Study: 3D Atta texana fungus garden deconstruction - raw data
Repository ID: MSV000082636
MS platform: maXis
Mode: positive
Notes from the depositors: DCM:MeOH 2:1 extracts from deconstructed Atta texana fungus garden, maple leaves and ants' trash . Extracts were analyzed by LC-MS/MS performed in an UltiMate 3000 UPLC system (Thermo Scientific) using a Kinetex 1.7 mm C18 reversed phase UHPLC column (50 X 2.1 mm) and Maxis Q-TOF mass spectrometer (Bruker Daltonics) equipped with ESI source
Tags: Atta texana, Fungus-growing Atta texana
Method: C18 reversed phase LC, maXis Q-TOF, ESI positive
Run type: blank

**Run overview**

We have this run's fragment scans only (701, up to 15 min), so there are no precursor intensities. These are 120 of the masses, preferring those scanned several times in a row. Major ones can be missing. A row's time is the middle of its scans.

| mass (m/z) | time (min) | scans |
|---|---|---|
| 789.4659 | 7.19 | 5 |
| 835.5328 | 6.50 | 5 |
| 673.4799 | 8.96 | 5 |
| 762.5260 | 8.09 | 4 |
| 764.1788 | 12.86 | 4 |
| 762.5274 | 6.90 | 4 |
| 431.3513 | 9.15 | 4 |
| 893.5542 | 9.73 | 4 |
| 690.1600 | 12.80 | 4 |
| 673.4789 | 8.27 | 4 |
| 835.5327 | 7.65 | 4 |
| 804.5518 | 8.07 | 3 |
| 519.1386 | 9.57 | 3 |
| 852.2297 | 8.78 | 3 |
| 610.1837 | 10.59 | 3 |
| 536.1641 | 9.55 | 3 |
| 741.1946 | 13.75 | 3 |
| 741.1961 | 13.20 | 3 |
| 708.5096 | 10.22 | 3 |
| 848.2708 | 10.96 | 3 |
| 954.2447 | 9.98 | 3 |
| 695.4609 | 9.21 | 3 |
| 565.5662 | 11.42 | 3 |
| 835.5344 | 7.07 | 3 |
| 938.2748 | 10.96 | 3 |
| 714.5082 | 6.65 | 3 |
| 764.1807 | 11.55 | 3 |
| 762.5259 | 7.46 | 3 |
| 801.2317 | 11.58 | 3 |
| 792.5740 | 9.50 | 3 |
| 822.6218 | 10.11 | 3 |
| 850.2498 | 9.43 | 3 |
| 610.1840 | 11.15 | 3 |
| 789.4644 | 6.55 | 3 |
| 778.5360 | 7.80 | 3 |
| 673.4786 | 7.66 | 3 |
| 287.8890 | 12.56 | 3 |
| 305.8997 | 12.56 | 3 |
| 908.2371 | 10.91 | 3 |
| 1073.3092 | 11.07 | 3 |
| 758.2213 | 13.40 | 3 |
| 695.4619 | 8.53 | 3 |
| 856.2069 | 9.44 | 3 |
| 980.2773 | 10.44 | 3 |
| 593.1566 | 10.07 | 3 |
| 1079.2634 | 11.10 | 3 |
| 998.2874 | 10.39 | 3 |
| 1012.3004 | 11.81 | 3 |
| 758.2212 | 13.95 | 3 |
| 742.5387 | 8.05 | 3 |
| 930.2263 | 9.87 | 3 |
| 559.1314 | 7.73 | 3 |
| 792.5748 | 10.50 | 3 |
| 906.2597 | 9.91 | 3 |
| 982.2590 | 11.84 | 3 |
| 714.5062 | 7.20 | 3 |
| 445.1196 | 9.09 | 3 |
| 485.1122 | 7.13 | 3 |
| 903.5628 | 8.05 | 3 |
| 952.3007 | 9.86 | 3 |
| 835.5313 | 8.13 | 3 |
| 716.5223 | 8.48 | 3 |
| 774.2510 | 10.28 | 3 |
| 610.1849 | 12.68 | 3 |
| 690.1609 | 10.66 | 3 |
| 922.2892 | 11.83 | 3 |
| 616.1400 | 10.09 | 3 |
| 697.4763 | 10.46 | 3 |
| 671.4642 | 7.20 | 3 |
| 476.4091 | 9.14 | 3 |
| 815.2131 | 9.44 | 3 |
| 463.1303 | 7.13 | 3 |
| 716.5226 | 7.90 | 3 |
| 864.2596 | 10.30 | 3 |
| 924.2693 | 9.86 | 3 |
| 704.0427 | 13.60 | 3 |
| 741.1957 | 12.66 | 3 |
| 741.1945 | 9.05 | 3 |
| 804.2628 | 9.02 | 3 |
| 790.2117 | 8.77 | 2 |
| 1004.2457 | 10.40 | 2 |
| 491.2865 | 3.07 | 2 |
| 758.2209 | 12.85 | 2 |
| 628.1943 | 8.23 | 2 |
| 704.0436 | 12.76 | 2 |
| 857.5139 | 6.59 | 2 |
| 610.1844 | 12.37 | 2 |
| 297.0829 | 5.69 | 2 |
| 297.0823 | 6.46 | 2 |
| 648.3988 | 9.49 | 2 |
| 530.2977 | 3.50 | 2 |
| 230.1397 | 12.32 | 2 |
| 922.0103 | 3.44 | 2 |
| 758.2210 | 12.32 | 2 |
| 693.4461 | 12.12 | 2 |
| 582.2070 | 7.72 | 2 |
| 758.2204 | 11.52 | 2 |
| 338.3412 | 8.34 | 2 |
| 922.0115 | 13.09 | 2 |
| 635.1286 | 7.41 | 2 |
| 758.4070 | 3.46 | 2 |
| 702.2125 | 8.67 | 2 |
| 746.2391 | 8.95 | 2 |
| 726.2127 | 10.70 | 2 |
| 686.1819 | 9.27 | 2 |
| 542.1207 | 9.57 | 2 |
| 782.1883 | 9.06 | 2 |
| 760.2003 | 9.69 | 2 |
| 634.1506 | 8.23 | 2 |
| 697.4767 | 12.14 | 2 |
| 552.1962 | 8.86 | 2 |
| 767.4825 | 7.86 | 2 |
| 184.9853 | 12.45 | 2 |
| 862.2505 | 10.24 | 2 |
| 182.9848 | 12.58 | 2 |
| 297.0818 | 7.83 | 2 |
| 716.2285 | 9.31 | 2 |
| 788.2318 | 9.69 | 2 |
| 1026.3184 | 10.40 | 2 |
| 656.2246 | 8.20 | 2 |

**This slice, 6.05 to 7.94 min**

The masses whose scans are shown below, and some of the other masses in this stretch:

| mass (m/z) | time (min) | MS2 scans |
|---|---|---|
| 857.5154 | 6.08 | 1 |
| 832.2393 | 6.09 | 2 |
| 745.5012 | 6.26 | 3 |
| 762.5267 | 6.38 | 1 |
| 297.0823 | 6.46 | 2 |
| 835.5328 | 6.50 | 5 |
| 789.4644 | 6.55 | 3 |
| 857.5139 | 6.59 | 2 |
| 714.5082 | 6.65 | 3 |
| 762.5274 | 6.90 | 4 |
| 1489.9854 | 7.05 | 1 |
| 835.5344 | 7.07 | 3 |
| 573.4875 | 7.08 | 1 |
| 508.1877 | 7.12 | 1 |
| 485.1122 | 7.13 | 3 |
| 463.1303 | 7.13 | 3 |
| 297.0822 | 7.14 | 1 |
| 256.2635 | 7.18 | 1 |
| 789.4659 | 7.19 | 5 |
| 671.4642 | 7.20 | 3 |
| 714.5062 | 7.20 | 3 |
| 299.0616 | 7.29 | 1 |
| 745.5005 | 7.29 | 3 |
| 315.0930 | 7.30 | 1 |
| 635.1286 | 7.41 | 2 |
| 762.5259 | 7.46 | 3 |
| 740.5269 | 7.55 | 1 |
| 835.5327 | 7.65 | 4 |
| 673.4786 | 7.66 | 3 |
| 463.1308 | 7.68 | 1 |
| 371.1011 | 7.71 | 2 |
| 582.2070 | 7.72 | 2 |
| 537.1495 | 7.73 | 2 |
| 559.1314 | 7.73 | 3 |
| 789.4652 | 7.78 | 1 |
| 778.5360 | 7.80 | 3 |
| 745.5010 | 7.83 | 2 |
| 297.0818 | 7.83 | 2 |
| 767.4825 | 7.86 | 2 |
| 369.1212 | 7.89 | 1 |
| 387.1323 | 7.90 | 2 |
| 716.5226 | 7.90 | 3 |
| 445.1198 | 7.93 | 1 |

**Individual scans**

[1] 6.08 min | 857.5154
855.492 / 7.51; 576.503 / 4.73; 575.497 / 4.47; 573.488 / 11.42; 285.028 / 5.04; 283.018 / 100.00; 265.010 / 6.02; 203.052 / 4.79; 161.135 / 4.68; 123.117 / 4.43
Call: A weak lead: PI 34:2, C43H79O13P, [M+Na]+.
Assigned peaks: 123.117 C9H15+; 203.052 C6H12NaO6+; 283.018 C6H13NaO9P+; 573.488 C37H65O4+

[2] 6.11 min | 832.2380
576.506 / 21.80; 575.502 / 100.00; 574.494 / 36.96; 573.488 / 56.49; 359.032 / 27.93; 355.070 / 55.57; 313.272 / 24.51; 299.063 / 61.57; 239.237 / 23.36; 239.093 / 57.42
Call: Likely siloxane background ion. A better scan would help confirm this.

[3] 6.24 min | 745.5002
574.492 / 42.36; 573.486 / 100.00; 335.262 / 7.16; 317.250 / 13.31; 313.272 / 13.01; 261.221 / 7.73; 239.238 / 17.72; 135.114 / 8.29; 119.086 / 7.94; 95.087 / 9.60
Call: Likely formula C40H73O10P ([M+H]+, ion C40H74O10P+). Likely class: Glycerophospholipids.
Assigned peaks: 119.086 C9H11+; 239.238 C16H31O+; 261.221 C18H29O+; 313.272 C19H37O3+; 573.486 C37H65O4+ loss of C3H9O6P

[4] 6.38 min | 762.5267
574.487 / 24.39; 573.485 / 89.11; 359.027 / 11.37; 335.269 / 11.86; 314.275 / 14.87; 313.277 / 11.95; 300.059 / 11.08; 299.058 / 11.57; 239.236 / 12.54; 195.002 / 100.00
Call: Level 3: PG 34:3 | C40H73O10P | [M+NH4]+.
Assigned peaks: 239.236 C16H31O+; 313.277 C22H35N+•; 335.269 C18H40O3P+; 573.485 C37H65O4+

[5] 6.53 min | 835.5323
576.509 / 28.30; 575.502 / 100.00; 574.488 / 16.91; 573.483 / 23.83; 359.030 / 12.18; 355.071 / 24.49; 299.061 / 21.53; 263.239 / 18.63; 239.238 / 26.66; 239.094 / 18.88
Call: Likely formula C43H79O13P ([M+H]+, ion C43H80O13P+). Likely class: Glycerophospholipids.
Assigned peaks: 239.238 C16H31O+; 575.502 C37H67O4+; 576.509 C37H68O4+•

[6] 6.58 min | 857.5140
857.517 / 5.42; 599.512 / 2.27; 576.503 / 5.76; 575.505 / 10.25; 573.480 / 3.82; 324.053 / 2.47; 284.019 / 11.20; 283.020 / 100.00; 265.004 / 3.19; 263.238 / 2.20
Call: Likely formula C43H79O13P ([M+Na]+, ion C43H79NaO13P+).
Assigned peaks: 575.505 C37H67O4+; 857.517 C43H79NaO13P+ (precursor)

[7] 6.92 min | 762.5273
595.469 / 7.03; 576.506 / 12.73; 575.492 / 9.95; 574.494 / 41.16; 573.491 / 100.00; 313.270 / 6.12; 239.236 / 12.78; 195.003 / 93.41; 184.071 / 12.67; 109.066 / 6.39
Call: Best ion formula, uncertain: C40H77NO10P+. Another ion of the same compound would help confirm this.

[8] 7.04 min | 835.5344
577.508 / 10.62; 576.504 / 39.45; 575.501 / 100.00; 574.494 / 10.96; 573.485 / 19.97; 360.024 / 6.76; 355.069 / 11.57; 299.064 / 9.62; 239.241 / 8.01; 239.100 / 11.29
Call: Likely the lipid PI 34:2 (C43H79O13P, [M+H]+). A better scan would help confirm this.
Assigned peaks: 573.485 C37H65O4+; 574.494 C37H66O4+•; 575.501 C37H67O4+

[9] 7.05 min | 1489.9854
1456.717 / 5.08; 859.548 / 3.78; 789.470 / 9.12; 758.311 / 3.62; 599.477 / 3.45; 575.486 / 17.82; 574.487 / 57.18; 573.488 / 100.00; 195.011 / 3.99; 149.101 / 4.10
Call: Ion formula C80H147O20P2+; adduct and structure open. Another ion of the same compound would help confirm this. Much of the strong signal is not assigned to this ion.

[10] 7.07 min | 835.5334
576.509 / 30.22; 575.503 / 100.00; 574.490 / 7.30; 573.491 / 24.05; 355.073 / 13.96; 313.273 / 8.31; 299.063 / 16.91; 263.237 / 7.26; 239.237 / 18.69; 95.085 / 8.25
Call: Likely the lipid PI 34:2 (C43H79O13P, [M+H]+).
Assigned peaks: 95.085 C7H11+; 239.237 C16H31O+; 263.237 C18H31O+; 313.273 C19H37O3+; 575.503 C37H67O4+

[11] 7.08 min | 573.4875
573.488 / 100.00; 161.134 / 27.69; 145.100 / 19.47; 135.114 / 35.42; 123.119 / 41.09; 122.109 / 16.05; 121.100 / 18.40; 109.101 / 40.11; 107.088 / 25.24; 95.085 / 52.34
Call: Best ion formula, uncertain: C37H65O4+.

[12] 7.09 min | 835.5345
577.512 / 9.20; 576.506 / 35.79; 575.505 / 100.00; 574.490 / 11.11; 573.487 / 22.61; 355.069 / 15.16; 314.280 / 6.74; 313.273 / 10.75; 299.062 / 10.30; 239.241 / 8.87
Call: Likely the lipid PI 34:2 (C43H79O13P, [M+H]+). A better scan would help confirm this.
Assigned peaks: 313.273 C19H37O3+; 573.487 C37H65O4+; 575.505 C37H67O4+

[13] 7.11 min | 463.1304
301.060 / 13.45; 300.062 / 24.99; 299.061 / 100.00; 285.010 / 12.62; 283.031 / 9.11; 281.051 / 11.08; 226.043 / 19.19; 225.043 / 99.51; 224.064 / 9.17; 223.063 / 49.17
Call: Formula: undetermined. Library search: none.

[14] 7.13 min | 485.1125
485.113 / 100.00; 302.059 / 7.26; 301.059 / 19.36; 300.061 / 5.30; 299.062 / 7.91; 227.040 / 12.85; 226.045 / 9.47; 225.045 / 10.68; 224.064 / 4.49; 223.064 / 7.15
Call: Likely siloxane background ion.

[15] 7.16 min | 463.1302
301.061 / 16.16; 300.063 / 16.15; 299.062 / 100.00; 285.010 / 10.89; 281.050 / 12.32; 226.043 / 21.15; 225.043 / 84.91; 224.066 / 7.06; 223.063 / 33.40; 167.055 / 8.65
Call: Formula: undetermined. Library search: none.

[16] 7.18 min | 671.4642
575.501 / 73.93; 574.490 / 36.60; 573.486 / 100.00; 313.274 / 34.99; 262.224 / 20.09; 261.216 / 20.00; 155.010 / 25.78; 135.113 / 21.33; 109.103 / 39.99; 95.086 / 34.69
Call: Ion formula C37H68O8P+; adduct and structure open. A better scan would help confirm this.

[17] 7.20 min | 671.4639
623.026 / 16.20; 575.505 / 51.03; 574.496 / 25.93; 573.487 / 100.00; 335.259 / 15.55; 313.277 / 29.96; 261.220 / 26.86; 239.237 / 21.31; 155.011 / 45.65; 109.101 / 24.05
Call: Likely formula C37H67O8P ([M+H]+, ion C37H68O8P+). Likely class: Glycerophospholipids.
Assigned peaks: 109.101 C8H13+; 155.011 C3H8O5P+; 239.237 C16H31O+; 261.220 C18H29O+; 335.259 C21H35O3+; 573.487 C37H65O4+ loss of H3PO4; 574.496 C37H66O4+•; 575.505 C37H67O4+ loss of HO4P

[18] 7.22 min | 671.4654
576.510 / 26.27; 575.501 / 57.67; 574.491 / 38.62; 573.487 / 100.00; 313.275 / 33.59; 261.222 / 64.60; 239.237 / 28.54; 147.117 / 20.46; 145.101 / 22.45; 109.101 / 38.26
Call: Likely formula C37H67O8P ([M+H]+, ion C37H68O8P+). Likely class: Glycerophospholipids.
Assigned peaks: 109.101 C8H13+; 145.101 C11H13+; 147.117 C11H15+; 239.237 C16H31O+; 261.222 C18H29O+; 573.487 C37H65O4+ loss of H3PO4; 575.501 C37H67O4+ loss of HO4P; 576.510 C37H68O4+•

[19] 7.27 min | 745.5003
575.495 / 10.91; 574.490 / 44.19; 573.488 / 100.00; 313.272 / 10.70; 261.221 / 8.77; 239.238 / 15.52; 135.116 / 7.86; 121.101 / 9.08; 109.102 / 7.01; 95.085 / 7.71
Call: Likely formula C40H73O10P ([M+H]+, ion C40H74O10P+). Likely class: Glycerophospholipids.
Assigned peaks: 95.085 C7H11+; 121.101 C9H13+; 135.116 C10H15+; 239.238 C16H31O+; 261.221 C18H29O+; 313.272 C19H37O3+; 573.488 C37H65O4+ loss of C3H9O6P

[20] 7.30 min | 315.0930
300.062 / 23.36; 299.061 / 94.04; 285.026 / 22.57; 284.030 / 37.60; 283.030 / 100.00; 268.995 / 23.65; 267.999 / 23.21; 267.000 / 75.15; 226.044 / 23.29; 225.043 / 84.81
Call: Likely siloxane background ion.

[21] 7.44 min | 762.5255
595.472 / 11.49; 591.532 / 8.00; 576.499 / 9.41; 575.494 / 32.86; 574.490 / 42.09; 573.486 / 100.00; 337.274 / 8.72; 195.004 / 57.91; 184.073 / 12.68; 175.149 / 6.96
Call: [M+NH4]+ of PG 34:3, C40H73O10P (rule-based lipid annotation).
Assigned peaks: 337.274 C21H37O3+; 573.486 C37H65O4+; 591.532 C38H71O4+ loss of C2H6NO6P

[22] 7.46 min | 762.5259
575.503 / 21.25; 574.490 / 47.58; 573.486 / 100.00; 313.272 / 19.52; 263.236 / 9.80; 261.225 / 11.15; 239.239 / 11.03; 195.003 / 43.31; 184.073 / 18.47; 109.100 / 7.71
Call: phosphatidylglycerol (or its isomer BMP); PG 34:3; C40H73O10P; [M+NH4]+.
Assigned peaks: 263.236 C18H31O+; 573.486 C37H65O4+; 575.503 C37H67O4+ loss of C3H10NO6P

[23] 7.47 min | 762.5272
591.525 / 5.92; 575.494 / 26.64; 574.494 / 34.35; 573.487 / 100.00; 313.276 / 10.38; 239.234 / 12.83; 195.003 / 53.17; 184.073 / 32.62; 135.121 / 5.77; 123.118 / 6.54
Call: Ion formula C40H77NO10P+; adduct and structure open. Likely class: Glycerophospholipids.
Assigned peaks: 184.073 C5H15NO4P+; 313.276 C22H35N+•; 573.487 C37H65O4+; 574.494 C33H69NO4P+ loss of C7H8O6

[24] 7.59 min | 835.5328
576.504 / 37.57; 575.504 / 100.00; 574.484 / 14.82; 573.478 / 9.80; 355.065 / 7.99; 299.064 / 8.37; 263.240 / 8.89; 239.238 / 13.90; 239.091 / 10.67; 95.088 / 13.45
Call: Likely formula C43H79O13P ([M+H]+, ion C43H80O13P+). Likely class: Glycerophospholipids.
Assigned peaks: 239.091 C12H15O5+; 575.504 C37H67O4+

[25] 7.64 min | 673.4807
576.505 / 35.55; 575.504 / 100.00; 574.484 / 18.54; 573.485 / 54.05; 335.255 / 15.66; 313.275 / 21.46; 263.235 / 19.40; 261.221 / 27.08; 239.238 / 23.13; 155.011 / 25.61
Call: Likely formula C37H69O8P ([M+H]+, ion C37H70O8P+). Likely class: Glycerophospholipids. A better scan would help confirm this.
Assigned peaks: 155.011 C3H8O5P+; 261.221 C18H29O+; 313.275 C19H37O3+; 573.485 C37H65O4+; 575.504 C37H67O4+ loss of H3PO4

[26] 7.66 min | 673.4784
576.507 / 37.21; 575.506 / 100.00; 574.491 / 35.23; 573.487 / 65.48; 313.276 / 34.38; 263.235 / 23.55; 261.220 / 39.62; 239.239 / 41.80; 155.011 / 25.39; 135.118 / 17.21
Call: Best ion formula, uncertain: C37H70O8P+. A better scan would help confirm this.

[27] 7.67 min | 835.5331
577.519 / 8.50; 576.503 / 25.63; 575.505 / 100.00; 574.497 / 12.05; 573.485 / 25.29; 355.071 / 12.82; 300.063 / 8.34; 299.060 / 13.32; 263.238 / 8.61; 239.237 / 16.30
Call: Likely formula C43H79O13P ([M+H]+, ion C43H80O13P+). Likely class: Glycerophospholipids.
Assigned peaks: 239.237 C16H31O+; 263.238 C18H31O+; 573.485 C37H65O4+; 574.497 C37H66O4+•; 575.505 C37H67O4+; 577.519 C37H69O4+

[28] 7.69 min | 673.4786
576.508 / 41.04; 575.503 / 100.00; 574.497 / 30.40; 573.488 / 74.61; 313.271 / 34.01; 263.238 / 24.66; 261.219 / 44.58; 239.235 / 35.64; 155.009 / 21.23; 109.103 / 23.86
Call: Likely formula C37H69O8P ([M+H]+, ion C37H70O8P+). Likely class: Glycerophospholipids. A better scan would help confirm this.
Assigned peaks: 573.488 C37H65O4+; 574.497 C37H66O4+•; 575.503 C37H67O4+ loss of H3PO4

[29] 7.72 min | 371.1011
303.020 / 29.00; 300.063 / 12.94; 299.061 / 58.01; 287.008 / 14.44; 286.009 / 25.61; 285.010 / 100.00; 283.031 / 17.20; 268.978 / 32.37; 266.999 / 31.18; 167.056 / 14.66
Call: Likely siloxane background ion.

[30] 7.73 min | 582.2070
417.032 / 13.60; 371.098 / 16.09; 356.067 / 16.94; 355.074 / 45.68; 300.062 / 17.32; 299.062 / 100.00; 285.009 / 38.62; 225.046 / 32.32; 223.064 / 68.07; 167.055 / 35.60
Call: Likely siloxane background ion. A better scan would help confirm this.

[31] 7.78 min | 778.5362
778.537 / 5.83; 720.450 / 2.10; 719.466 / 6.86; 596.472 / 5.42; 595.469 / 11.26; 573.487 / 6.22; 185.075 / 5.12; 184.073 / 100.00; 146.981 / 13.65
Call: Lipid PC 36:6 (C44H76NO8P, [M+H]+); chains and positions are not fixed.
Assigned peaks: 184.073 C5H15NO4P+; 573.487 C37H65O4+; 719.466 C41H68O8P+ loss of C3H9N; 778.537 C44H77NO8P+ (precursor)

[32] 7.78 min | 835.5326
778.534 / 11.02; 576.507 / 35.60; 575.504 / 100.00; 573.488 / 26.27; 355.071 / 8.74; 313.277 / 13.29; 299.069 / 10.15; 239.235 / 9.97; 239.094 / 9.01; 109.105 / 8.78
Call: Likely formula C43H79O13P ([M+H]+, ion C43H80O13P+). Likely class: Glycerophospholipids.
Assigned peaks: 573.488 C37H65O4+; 575.504 C37H67O4+

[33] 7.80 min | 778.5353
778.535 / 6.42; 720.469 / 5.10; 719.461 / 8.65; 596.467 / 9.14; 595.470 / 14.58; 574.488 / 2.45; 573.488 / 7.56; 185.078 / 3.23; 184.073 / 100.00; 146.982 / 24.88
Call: Lipid PC 36:6 (C44H76NO8P, [M+H]+); chains and positions are not fixed.
Assigned peaks: 184.073 C5H15NO4P+; 573.488 C37H65O4+; 719.461 C41H68O8P+ loss of C3H9N; 778.535 C44H77NO8P+ (precursor)

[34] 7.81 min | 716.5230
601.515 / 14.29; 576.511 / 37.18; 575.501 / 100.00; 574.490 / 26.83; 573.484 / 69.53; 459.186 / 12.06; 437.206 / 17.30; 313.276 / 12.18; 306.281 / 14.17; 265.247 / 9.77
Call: Ion formula C39H75NO8P+; adduct and structure open. Likely class: Glycerophospholipids. A better scan would help confirm this.
Assigned peaks: 313.276 C22H35N+•; 575.501 C37H67O4+ loss of C2H8NO4P; 576.511 C33H71NO4P+ loss of C6H4O4

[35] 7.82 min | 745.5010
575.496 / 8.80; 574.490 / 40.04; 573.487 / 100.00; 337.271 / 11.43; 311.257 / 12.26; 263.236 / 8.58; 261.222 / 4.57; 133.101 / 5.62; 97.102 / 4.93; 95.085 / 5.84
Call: Likely formula C40H73O10P ([M+H]+, ion C40H74O10P+). Likely class: Glycerophospholipids.
Assigned peaks: 95.085 C7H11+; 97.102 C7H13+; 133.101 C10H13+; 261.222 C18H29O+; 263.236 C18H31O+; 311.257 C19H35O3+; 573.487 C37H65O4+ loss of C3H9O6P

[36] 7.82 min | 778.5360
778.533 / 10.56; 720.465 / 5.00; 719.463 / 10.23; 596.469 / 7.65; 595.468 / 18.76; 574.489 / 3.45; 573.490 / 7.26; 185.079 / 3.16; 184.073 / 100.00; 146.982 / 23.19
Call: Lipid PC 36:6 (C44H76NO8P, [M+H]+); chains and positions are not fixed.
Assigned peaks: 184.073 C5H15NO4P+; 595.468 C32H68O7P+ loss of C12H9NO; 719.463 C41H68O8P+ loss of C3H9N; 778.533 C44H77NO8P+ (precursor)

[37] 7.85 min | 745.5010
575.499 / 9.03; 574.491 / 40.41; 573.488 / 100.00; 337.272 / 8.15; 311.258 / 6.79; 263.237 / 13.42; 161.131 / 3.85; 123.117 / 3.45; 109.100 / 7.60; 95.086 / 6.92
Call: Likely formula C40H73O10P ([M+H]+, ion C40H74O10P+).
Assigned peaks: 95.086 C7H11+; 109.100 C8H13+; 263.237 C18H31O+; 311.258 C19H35O3+; 337.272 C21H37O3+; 573.488 C37H65O4+ loss of C3H9O6P

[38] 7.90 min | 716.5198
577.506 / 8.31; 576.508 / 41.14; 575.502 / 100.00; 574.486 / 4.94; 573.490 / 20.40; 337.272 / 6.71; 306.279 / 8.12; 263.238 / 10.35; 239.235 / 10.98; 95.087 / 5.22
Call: phosphatidylethanolamine; PE 34:2; C39H74NO8P; [M+H]+.
Assigned peaks: 306.279 C20H36NO+; 337.272 C21H37O3+; 573.490 C37H65O4+; 575.502 C37H67O4+ loss of C2H8NO4P

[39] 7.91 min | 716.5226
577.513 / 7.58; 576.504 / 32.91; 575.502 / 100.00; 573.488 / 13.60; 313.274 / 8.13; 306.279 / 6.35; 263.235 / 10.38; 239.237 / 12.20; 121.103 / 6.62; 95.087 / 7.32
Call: phosphatidylethanolamine; PE 34:2; C39H74NO8P; [M+H]+.
Assigned peaks: 239.237 C16H31O+; 263.235 C18H31O+; 306.279 C20H36NO+; 313.274 C19H37O3+; 573.488 C37H65O4+; 575.502 C37H67O4+ loss of C2H8NO4P

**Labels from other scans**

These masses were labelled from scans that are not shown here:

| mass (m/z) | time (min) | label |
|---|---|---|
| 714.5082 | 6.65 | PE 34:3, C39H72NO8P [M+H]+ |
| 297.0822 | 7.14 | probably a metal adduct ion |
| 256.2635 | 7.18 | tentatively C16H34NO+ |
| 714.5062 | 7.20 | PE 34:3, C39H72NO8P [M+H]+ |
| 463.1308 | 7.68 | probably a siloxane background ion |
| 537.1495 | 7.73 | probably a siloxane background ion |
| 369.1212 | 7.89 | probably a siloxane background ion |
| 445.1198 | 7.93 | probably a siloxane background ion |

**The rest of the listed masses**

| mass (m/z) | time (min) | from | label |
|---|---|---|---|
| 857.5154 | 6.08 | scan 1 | tentatively PI 34:2, C43H79O13P [M+Na]+ |
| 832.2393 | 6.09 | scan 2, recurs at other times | probably a siloxane background ion (perhaps background, or a peak's tail) |
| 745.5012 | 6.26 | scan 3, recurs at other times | probably C40H73O10P [M+H]+ (perhaps background, or a peak's tail) |
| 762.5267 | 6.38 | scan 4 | PG 34:3 or its isomer BMP, C40H73O10P [M+NH4]+ |
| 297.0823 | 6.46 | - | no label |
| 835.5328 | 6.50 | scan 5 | probably C43H79O13P [M+H]+ |
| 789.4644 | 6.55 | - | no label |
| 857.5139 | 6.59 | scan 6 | probably C43H79O13P [M+Na]+ |
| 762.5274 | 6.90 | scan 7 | tentatively C40H77NO10P+ |
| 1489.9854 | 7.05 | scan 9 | probably C80H147O20P2+ (the spectrum may be mixed) |
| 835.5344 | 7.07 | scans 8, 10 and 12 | likely PI 34:2, C43H79O13P [M+H]+ |
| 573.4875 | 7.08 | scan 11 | tentatively C37H65O4+ |
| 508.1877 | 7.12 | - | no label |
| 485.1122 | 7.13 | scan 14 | probably a siloxane background ion |
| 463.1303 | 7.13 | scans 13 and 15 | no label |
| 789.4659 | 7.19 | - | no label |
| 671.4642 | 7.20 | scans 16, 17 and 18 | probably C37H67O8P [M+H]+ |
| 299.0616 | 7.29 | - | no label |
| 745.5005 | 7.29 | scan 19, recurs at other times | probably C40H73O10P [M+H]+ (perhaps background, or a peak's tail) |
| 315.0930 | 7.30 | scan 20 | probably a siloxane background ion |
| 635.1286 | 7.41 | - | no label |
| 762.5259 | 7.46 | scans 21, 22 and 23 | PG 34:3 or its isomer BMP, C40H73O10P [M+NH4]+ |
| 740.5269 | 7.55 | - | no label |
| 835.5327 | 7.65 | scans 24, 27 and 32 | probably C43H79O13P [M+H]+ |
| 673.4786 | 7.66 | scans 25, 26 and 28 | probably C37H69O8P [M+H]+ |
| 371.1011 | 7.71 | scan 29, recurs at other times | probably a siloxane background ion (perhaps background, or a peak's tail) |
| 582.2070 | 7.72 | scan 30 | probably a siloxane background ion |
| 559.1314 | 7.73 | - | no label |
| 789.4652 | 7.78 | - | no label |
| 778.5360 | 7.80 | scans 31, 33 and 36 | PC 36:6, C44H76NO8P [M+H]+ |
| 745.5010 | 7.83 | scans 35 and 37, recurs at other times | probably C40H73O10P [M+H]+ (perhaps background, or a peak's tail) |
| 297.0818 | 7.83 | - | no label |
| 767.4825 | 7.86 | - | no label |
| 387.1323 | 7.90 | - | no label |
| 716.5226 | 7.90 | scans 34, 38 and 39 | PE 34:2, C39H74NO8P [M+H]+ |